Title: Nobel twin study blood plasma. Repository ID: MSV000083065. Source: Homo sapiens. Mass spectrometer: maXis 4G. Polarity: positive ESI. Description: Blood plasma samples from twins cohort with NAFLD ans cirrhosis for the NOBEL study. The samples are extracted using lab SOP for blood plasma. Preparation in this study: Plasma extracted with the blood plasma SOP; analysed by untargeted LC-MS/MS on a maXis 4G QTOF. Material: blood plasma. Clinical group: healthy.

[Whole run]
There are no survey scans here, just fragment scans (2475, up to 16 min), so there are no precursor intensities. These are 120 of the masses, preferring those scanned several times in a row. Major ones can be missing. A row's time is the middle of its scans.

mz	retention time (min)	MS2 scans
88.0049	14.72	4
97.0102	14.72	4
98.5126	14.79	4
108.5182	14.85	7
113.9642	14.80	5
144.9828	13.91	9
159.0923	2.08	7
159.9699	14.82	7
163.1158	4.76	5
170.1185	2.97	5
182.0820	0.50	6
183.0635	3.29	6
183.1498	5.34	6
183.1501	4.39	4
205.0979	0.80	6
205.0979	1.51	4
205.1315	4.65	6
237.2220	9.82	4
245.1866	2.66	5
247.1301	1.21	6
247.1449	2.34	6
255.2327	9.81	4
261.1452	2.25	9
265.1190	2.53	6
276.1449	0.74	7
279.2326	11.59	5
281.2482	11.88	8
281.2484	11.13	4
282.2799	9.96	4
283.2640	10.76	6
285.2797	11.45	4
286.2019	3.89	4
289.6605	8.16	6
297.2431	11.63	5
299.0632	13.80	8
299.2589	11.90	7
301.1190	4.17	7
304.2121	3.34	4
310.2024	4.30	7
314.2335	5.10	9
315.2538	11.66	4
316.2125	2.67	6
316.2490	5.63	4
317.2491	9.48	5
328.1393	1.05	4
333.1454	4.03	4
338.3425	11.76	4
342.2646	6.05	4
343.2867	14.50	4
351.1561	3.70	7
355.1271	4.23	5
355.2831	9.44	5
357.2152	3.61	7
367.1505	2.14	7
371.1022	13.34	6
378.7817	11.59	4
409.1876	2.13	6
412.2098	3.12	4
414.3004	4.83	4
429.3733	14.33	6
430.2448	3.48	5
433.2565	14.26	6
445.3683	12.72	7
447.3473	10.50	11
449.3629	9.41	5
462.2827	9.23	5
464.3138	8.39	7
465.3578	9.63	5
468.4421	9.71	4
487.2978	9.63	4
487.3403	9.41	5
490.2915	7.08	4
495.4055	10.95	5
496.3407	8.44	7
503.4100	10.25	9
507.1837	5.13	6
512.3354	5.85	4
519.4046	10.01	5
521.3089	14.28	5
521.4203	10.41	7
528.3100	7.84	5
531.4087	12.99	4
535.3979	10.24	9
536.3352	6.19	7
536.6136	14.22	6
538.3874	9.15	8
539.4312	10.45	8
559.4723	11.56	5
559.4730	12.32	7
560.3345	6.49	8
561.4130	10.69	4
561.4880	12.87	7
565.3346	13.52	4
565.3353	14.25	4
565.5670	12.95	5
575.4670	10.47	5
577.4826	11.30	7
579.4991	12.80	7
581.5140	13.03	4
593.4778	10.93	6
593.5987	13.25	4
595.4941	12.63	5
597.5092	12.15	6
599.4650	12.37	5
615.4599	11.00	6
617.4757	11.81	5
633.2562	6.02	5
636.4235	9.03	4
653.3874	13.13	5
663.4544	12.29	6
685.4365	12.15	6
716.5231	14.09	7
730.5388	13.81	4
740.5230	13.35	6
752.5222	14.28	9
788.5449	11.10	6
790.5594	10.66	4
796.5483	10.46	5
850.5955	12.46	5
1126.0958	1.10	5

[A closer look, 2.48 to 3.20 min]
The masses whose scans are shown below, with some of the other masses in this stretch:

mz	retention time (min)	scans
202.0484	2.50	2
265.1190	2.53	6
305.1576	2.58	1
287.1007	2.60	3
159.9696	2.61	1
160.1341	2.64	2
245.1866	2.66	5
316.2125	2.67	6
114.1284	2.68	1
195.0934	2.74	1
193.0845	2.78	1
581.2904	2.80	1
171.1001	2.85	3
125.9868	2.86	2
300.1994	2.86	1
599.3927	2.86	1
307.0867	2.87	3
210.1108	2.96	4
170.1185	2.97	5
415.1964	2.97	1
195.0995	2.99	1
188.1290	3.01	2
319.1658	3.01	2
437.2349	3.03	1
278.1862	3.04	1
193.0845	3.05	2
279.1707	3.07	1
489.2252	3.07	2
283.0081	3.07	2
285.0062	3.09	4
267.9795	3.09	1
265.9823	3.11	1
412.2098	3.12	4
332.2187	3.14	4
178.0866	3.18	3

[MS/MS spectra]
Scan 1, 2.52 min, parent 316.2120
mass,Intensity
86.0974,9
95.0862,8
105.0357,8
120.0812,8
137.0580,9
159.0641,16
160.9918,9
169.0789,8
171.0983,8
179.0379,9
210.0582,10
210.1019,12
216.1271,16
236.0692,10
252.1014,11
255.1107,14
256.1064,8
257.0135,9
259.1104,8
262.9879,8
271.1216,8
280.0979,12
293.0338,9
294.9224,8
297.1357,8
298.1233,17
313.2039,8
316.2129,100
Tentative composition C16H30NO5+. This scan alone may not settle the call.

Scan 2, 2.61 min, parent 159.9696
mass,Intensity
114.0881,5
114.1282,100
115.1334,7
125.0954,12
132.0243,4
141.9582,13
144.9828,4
Tentative composition C4H2NO4S+. This scan alone may not settle the call. Some main peaks are unassigned, so the spectrum may be mixed.

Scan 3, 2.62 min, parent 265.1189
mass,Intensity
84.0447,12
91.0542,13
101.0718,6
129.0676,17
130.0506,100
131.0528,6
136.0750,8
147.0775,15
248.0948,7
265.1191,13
Neutral formula C13H16N2O4 ([M+H]+); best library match Phenylacetylglutamine, SMILES N=C(O)CCC(N=C(O)Cc1ccccc1)C(=O)O.
Peaks: 84.0447 C4H6NO+; 91.0542 C7H7+ benzyl/tropylium; 101.0718 C4H9N2O+; 130.0506 C5H8NO3+ from *C(CCC(=N)O)C(=O)O; 147.0775 C5H11N2O3+; 265.1191 precursor

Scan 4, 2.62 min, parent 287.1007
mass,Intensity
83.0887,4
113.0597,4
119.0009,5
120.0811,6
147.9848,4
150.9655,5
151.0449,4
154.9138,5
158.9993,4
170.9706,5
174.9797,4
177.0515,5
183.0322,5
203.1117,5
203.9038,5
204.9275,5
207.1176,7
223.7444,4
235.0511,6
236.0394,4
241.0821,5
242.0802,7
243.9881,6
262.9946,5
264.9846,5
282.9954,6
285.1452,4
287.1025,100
Appears at about the same time as scan 3, and the two masses fit one molecule, C13H16N2O4, as [M+H]+ there and [M+Na]+ here. That would make the ion C13H16N2NaO4+.

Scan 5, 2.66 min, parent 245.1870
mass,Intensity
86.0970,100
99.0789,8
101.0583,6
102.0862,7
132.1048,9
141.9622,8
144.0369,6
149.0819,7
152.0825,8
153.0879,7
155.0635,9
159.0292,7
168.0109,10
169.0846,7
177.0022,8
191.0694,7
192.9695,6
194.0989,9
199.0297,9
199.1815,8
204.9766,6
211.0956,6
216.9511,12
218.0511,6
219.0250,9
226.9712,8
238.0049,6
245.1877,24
The ion is C12H25N2O3+. (p = 0.97). Class: Carboxylic acids and derivatives.
Peaks: 86.0970 C5H12N+; 199.1815 C11H23N2O+ loss of CH2O2; 245.1877 precursor
Ranked candidates for C12H24N2O3 [M+H]+: Leucylleucine, CC(C)CC(N)C(=O)NC(CC(C)C)C(=O)O 0.26; H-Leu-Ile-OH, CCC(C)C(NC(=O)C(N)CC(C)C)C(=O)O 0.10; H-Ile-Leu-OH, CCC(C)C(N)C(=O)NC(CC(C)C)C(=O)O 0.04; other 0.60

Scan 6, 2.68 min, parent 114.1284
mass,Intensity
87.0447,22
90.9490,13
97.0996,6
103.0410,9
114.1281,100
Tentative composition C7H16N+.

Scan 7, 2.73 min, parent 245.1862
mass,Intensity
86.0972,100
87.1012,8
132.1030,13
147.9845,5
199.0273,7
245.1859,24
Likely formula C12H24N2O3 ([M+H]+, ion C12H25N2O3+). (p = 0.84). Class: Carboxylic acids and derivatives. This scan alone may not settle the call.
Peaks: 86.0972 C5H12N+; 132.1030 C6H14NO2+; 245.1859 precursor
Ranked candidates for C12H24N2O3 [M+H]+: Leucylleucine, CC(C)CC(N)C(=O)NC(CC(C)C)C(=O)O 0.24; H-Leu-Ile-OH, CCC(C)C(NC(=O)C(N)CC(C)C)C(=O)O 0.09; H-Ile-Leu-OH, CCC(C)C(N)C(=O)NC(CC(C)C)C(=O)O 0.04; other 0.63

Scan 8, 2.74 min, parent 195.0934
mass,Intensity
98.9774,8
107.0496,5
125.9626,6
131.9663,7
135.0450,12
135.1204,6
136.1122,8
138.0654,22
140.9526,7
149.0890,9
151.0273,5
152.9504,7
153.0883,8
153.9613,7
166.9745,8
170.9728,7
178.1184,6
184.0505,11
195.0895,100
Losses from the precursor: CH2O2 to 149.0890. Small ions: 136.1122 C9H14N+.

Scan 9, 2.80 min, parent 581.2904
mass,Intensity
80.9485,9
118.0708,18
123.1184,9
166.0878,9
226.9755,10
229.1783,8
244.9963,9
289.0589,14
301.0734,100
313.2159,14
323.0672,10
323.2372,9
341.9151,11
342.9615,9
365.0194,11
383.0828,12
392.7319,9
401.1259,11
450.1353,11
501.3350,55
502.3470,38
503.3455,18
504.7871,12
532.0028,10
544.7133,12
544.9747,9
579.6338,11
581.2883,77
Losses from the precursor: SO3 to 501.3350. Small ions: 123.1184 C9H15+.

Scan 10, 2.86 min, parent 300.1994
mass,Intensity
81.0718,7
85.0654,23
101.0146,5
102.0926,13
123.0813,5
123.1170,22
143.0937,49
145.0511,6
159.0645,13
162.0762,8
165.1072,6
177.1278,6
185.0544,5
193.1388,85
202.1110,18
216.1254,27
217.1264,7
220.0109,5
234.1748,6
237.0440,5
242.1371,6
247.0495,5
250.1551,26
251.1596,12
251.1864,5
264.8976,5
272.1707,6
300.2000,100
Small ions: 123.1170 C9H15+, 123.0813 C8H11O+, 102.0926 C5H12NO+.

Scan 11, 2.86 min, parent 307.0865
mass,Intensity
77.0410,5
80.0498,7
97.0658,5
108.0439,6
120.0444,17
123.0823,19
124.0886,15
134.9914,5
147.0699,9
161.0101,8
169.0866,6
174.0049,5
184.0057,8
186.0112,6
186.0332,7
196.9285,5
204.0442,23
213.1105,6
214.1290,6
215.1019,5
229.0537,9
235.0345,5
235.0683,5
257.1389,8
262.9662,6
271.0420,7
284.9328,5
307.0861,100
Tentatively Cc1cc(C)nc(NS(=O)(=O)c2ccc(NC=O)cc2)n1 or a related isomer (C13H14N4O3S, [M+H]+). (p = 0.51).
Peaks: 80.0498 C5H6N+; 97.0658 C6H9O+; 120.0444 C7H6NO+; 169.0866 C9H13O3+; 184.0057 C5H4N4O2S+•; 186.0112 C6H6N2O3S+•; 186.0332 C6H8N3O2S+; 204.0442 C6H10N3O3S+; 229.0537 C8H11N3O3S+•; 235.0683 C12H13NO2S+•; 271.0420 C13H9N3O2S+•; 307.0861 precursor
Ranked candidates for C13H14N4O3S [M+H]+: Cc1cc(C)nc(NS(=O)(=O)c2ccc(NC=O)cc2)n1 0.36; formylsulfamethin, Cc1cc(NS(=O)(=O)c2ccc(NC=O)cc2)nc(C)n1 0.22; C=Nc1ccc(S(=O)(=O)Nc2nc(C)cc(C)n2)cc1O (in silico) 0.03; other 0.39

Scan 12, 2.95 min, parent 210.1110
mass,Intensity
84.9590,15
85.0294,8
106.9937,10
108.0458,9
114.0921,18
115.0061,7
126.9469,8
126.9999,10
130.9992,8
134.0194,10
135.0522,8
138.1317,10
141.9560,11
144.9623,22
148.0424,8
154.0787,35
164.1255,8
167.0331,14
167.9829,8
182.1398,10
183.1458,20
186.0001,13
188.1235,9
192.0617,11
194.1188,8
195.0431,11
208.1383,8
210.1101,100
The ion is C9H17NNaO3+. This ion alone may not settle the call. Some main peaks are unassigned, so the spectrum may be mixed.

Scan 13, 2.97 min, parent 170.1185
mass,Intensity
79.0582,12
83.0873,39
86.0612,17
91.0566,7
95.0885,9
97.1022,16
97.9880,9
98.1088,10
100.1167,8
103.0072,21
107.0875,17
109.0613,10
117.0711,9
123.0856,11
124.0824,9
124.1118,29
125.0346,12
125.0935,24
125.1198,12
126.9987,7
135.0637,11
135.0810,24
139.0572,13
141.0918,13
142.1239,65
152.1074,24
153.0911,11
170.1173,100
The ion is C9H16NO2+. (p = 0.92).
Peaks: 86.0612 C4H8NO+ loss of C5H8O; 97.1022 C7H13+ loss of C2H3NO2; 117.0711 C9H9+ loss of 2 H2O + NH3; 124.1118 C8H14N+ loss of CH2O2; 135.0810 C9H11O+ loss of H2O + NH3; 141.0918 C8H13O2+ loss of CH3N; 142.1239 C8H16NO+ loss of CO; 152.1074 C9H14NO+ loss of H2O; 153.0911 C9H13O2+ loss of NH3; 170.1173 precursor

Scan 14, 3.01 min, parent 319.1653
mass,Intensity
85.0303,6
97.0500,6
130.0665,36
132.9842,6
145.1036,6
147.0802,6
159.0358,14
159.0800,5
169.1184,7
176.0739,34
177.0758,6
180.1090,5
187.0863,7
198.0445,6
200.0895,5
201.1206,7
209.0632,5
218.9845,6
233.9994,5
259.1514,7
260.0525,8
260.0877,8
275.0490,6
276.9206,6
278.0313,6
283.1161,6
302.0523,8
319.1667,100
Tentative composition C17H23N2O4+. This scan alone may not settle the call.

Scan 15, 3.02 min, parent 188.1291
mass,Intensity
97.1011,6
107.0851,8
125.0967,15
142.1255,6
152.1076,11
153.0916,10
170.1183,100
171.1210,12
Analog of Azelaic acid (O=C(O)CCCCCCCC(=O)O); mass difference -0.9840, +HN -O. That gives C9H17NO3 ([M+H]+). Treat the relationship as a lead only.
Peaks: 97.1011 C7H13+ loss of C2H5NO3; 107.0851 C8H11+; 125.0967 C8H13O+ loss of CH5NO2; 152.1076 C9H14NO+ loss of 2 H2O; 153.0916 C9H13O2+ loss of H2O + NH3; 170.1183 C9H16NO2+ loss of H2O

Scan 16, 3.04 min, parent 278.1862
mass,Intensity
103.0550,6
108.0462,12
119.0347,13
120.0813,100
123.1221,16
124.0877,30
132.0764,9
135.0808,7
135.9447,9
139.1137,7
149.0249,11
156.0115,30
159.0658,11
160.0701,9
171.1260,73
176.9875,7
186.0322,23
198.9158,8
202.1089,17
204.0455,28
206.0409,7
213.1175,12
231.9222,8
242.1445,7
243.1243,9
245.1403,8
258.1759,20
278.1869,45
Small ions: 120.0813 C8H10N+, 103.0550 C8H7+.

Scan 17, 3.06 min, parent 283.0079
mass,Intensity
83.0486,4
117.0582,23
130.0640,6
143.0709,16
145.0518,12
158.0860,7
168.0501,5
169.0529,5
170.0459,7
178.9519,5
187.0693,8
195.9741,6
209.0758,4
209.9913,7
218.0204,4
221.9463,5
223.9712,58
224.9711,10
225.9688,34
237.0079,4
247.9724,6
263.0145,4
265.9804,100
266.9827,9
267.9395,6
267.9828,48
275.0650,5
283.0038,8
Tentative composition C11H12BrN2O2+. This scan alone may not settle the call.

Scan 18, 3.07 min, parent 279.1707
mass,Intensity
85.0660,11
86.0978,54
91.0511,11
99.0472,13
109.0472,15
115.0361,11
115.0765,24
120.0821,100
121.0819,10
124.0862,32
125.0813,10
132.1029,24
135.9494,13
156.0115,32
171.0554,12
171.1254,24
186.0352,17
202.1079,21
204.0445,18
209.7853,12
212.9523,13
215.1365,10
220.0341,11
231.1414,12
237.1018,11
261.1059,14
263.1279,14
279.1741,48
Likely formula C15H22N2O3 ([M+H]+, ion C15H23N2O3+).

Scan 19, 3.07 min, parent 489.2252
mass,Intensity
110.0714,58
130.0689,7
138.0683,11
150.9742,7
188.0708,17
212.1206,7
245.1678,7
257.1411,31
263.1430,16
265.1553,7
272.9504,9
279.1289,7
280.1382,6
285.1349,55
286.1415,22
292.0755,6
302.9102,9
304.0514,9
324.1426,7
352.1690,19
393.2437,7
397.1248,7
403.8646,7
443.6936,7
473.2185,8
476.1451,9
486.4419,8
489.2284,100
Likely formula C26H28N6O4 ([M+H]+, ion C26H29N6O4+). (p = 0.76).
Peaks: 110.0714 C5H8N3+; 138.0683 C8H10O2+•; 188.0708 C11H10NO2+; 257.1411 C14H17N4O+; 265.1553 C14H21N2O3+; 285.1349 C15H17N4O2+; 286.1415 C10H18N6O4+•; 292.0755 C18H12O4+•; 489.2284 precursor

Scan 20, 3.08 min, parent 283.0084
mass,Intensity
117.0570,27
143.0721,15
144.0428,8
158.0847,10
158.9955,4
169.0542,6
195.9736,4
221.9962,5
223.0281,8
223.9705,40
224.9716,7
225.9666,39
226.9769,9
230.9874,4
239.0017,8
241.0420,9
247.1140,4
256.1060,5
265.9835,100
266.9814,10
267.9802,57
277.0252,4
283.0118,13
Likely formula C11H11BrN2O2 ([M+H]+, ion C11H12BrN2O2+). (p = 0.92). Class: Indoles and derivatives.
Peaks: 117.0570 C8H7N+•; 223.9705 C9H7BrNO+ loss of C2H5NO; 265.9835 C11H9BrNO2+ loss of NH3; 283.0118 precursor
Ranked candidates for C11H11BrN2O2 [M+H]+: 5-Bromo-tryptophan, NC(Cc1c[nH]c2ccc(Br)cc12)C(=O)O 0.15; 2-amino-3-(6-bromo-1H-indol-3-yl)propanoic acid, NC(Cc1c[nH]c2cc(Br)ccc12)C(=O)O 0.15; other 0.70

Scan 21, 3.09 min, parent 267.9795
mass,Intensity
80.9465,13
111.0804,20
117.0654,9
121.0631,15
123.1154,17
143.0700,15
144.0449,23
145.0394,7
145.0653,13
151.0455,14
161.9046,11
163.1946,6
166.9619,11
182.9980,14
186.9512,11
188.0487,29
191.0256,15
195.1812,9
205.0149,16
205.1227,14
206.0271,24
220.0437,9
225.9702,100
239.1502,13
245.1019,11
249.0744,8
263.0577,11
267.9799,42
Losses from the precursor: C2H2O to 225.9702.

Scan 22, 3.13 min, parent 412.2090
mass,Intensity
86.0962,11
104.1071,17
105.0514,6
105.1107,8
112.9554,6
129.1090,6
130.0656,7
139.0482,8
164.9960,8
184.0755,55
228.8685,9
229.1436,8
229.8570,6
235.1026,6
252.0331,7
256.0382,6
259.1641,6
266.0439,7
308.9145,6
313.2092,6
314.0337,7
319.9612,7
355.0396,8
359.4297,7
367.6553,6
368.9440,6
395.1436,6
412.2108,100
Tentative composition C17H35NO8P+. This scan alone may not settle the call.

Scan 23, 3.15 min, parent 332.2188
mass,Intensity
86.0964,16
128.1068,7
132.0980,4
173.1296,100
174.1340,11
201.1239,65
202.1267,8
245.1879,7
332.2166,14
Likely formula C15H29N3O5 ([M+H]+, ion C15H30N3O5+). (p = 0.98).
Peaks: 86.0964 C5H12N+; 128.1068 C7H14NO+; 173.1296 C8H17N2O2+; 201.1239 C9H17N2O3+; 245.1879 C12H25N2O3+ loss of C3H5NO2
Ranked candidates for C15H29N3O5 [M+H]+: Ser-Leu-Leu, CC(C)CC(NC(=O)C(CC(C)C)NC(=O)C(N)CO)C(=O)O 0.23; Ser-Leu-Ile, CCC(C)C(NC(=O)C(CC(C)C)NC(=O)C(N)CO)C(=O)O 0.09; Ser-Ile-Leu, CCC(C)C(NC(=O)C(N)CO)C(=O)NC(CC(C)C)C(=O)O 0.07; Ser-Ile-Ile, CCC(C)C(NC(=O)C(NC(=O)C(N)CO)C(C)CC)C(=O)O 0.05; other 0.56

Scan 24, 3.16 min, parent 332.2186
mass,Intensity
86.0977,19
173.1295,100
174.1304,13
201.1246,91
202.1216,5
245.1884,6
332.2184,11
Likely formula C15H29N3O5 ([M+H]+, ion C15H30N3O5+). (p = 0.96). Class: Carboxylic acids and derivatives.
Peaks: 86.0977 C5H12N+; 173.1295 C8H17N2O2+; 201.1246 C9H17N2O3+; 245.1884 C12H25N2O3+ loss of C3H5NO2; 332.2184 precursor
Ranked candidates for C15H29N3O5 [M+H]+: Ser-Leu-Leu, CC(C)CC(NC(=O)C(CC(C)C)NC(=O)C(N)CO)C(=O)O 0.23; Ser-Leu-Ile, CCC(C)C(NC(=O)C(CC(C)C)NC(=O)C(N)CO)C(=O)O 0.09; Ser-Ile-Leu, CCC(C)C(NC(=O)C(N)CO)C(=O)NC(CC(C)C)C(=O)O 0.07; Ser-Ile-Ile, CCC(C)C(NC(=O)C(NC(=O)C(N)CO)C(C)CC)C(=O)O 0.05; other 0.56

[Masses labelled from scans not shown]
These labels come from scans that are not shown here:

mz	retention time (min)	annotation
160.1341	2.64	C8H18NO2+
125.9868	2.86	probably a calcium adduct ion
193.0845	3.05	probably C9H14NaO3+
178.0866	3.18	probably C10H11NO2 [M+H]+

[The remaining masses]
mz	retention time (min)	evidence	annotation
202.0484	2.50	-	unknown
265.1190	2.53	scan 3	putatively Phenylacetylglutamine, C13H16N2O4 [M+H]+
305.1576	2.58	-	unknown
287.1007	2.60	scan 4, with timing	probably [M+Na]+ of the molecule that gives 265.1190 (putatively Phenylacetylglutamine)
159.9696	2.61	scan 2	tentatively C4H2NO4S+ (the spectrum may be mixed)
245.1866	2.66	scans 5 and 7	probably C12H24N2O3 [M+H]+
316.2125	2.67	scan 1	tentatively C16H30NO5+
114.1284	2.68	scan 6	tentatively C7H16N+
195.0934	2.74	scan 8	unknown
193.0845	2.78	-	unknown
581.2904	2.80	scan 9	unknown
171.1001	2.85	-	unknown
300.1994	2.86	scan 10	unknown
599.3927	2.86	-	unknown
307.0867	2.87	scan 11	tentatively Cc1cc(C)nc(NS(=O)(=O)c2ccc(NC=O)cc2)n1 or an isomer, C13H14N4O3S [M+H]+
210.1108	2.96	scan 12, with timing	probably [M+Na]+ of the molecule that gives 188.1290 (C9H17NO3)
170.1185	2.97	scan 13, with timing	probably [M+H-H2O]+ of the molecule that gives 188.1290 (C9H17NO3)
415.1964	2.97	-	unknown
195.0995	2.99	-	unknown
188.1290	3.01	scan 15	probably C9H17NO3 [M+H]+
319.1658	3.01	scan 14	tentatively C17H23N2O4+
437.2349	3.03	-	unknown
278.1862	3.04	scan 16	unknown
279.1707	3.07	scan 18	probably C15H22N2O3 [M+H]+
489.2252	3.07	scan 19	probably C26H28N6O4 [M+H]+
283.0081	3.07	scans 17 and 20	probably C11H11BrN2O2 [M+H]+
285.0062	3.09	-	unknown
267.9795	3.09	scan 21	unknown
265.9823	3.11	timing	probably [M+H-NH3]+ of the molecule that gives 283.0081 (C11H11BrN2O2)
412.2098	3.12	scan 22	tentatively C17H35NO8P+
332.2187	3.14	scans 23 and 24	probably C15H29N3O5 [M+H]+

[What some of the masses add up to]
- At 2.53 min, 2 masses probably come from one molecule, putatively Phenylacetylglutamine (C13H16N2O4): 265.1190 [M+H]+ and 287.1007 [M+Na]+.
- At 3.01 min, 3 masses probably come from one molecule, C9H17NO3: 188.1290 [M+H]+, 210.1108 [M+Na]+ and 170.1185 [M+H-H2O]+.
- At 3.07 min, 2 masses probably come from one molecule, C11H11BrN2O2: 283.0081 [M+H]+ and 265.9823 [M+H-NH3]+.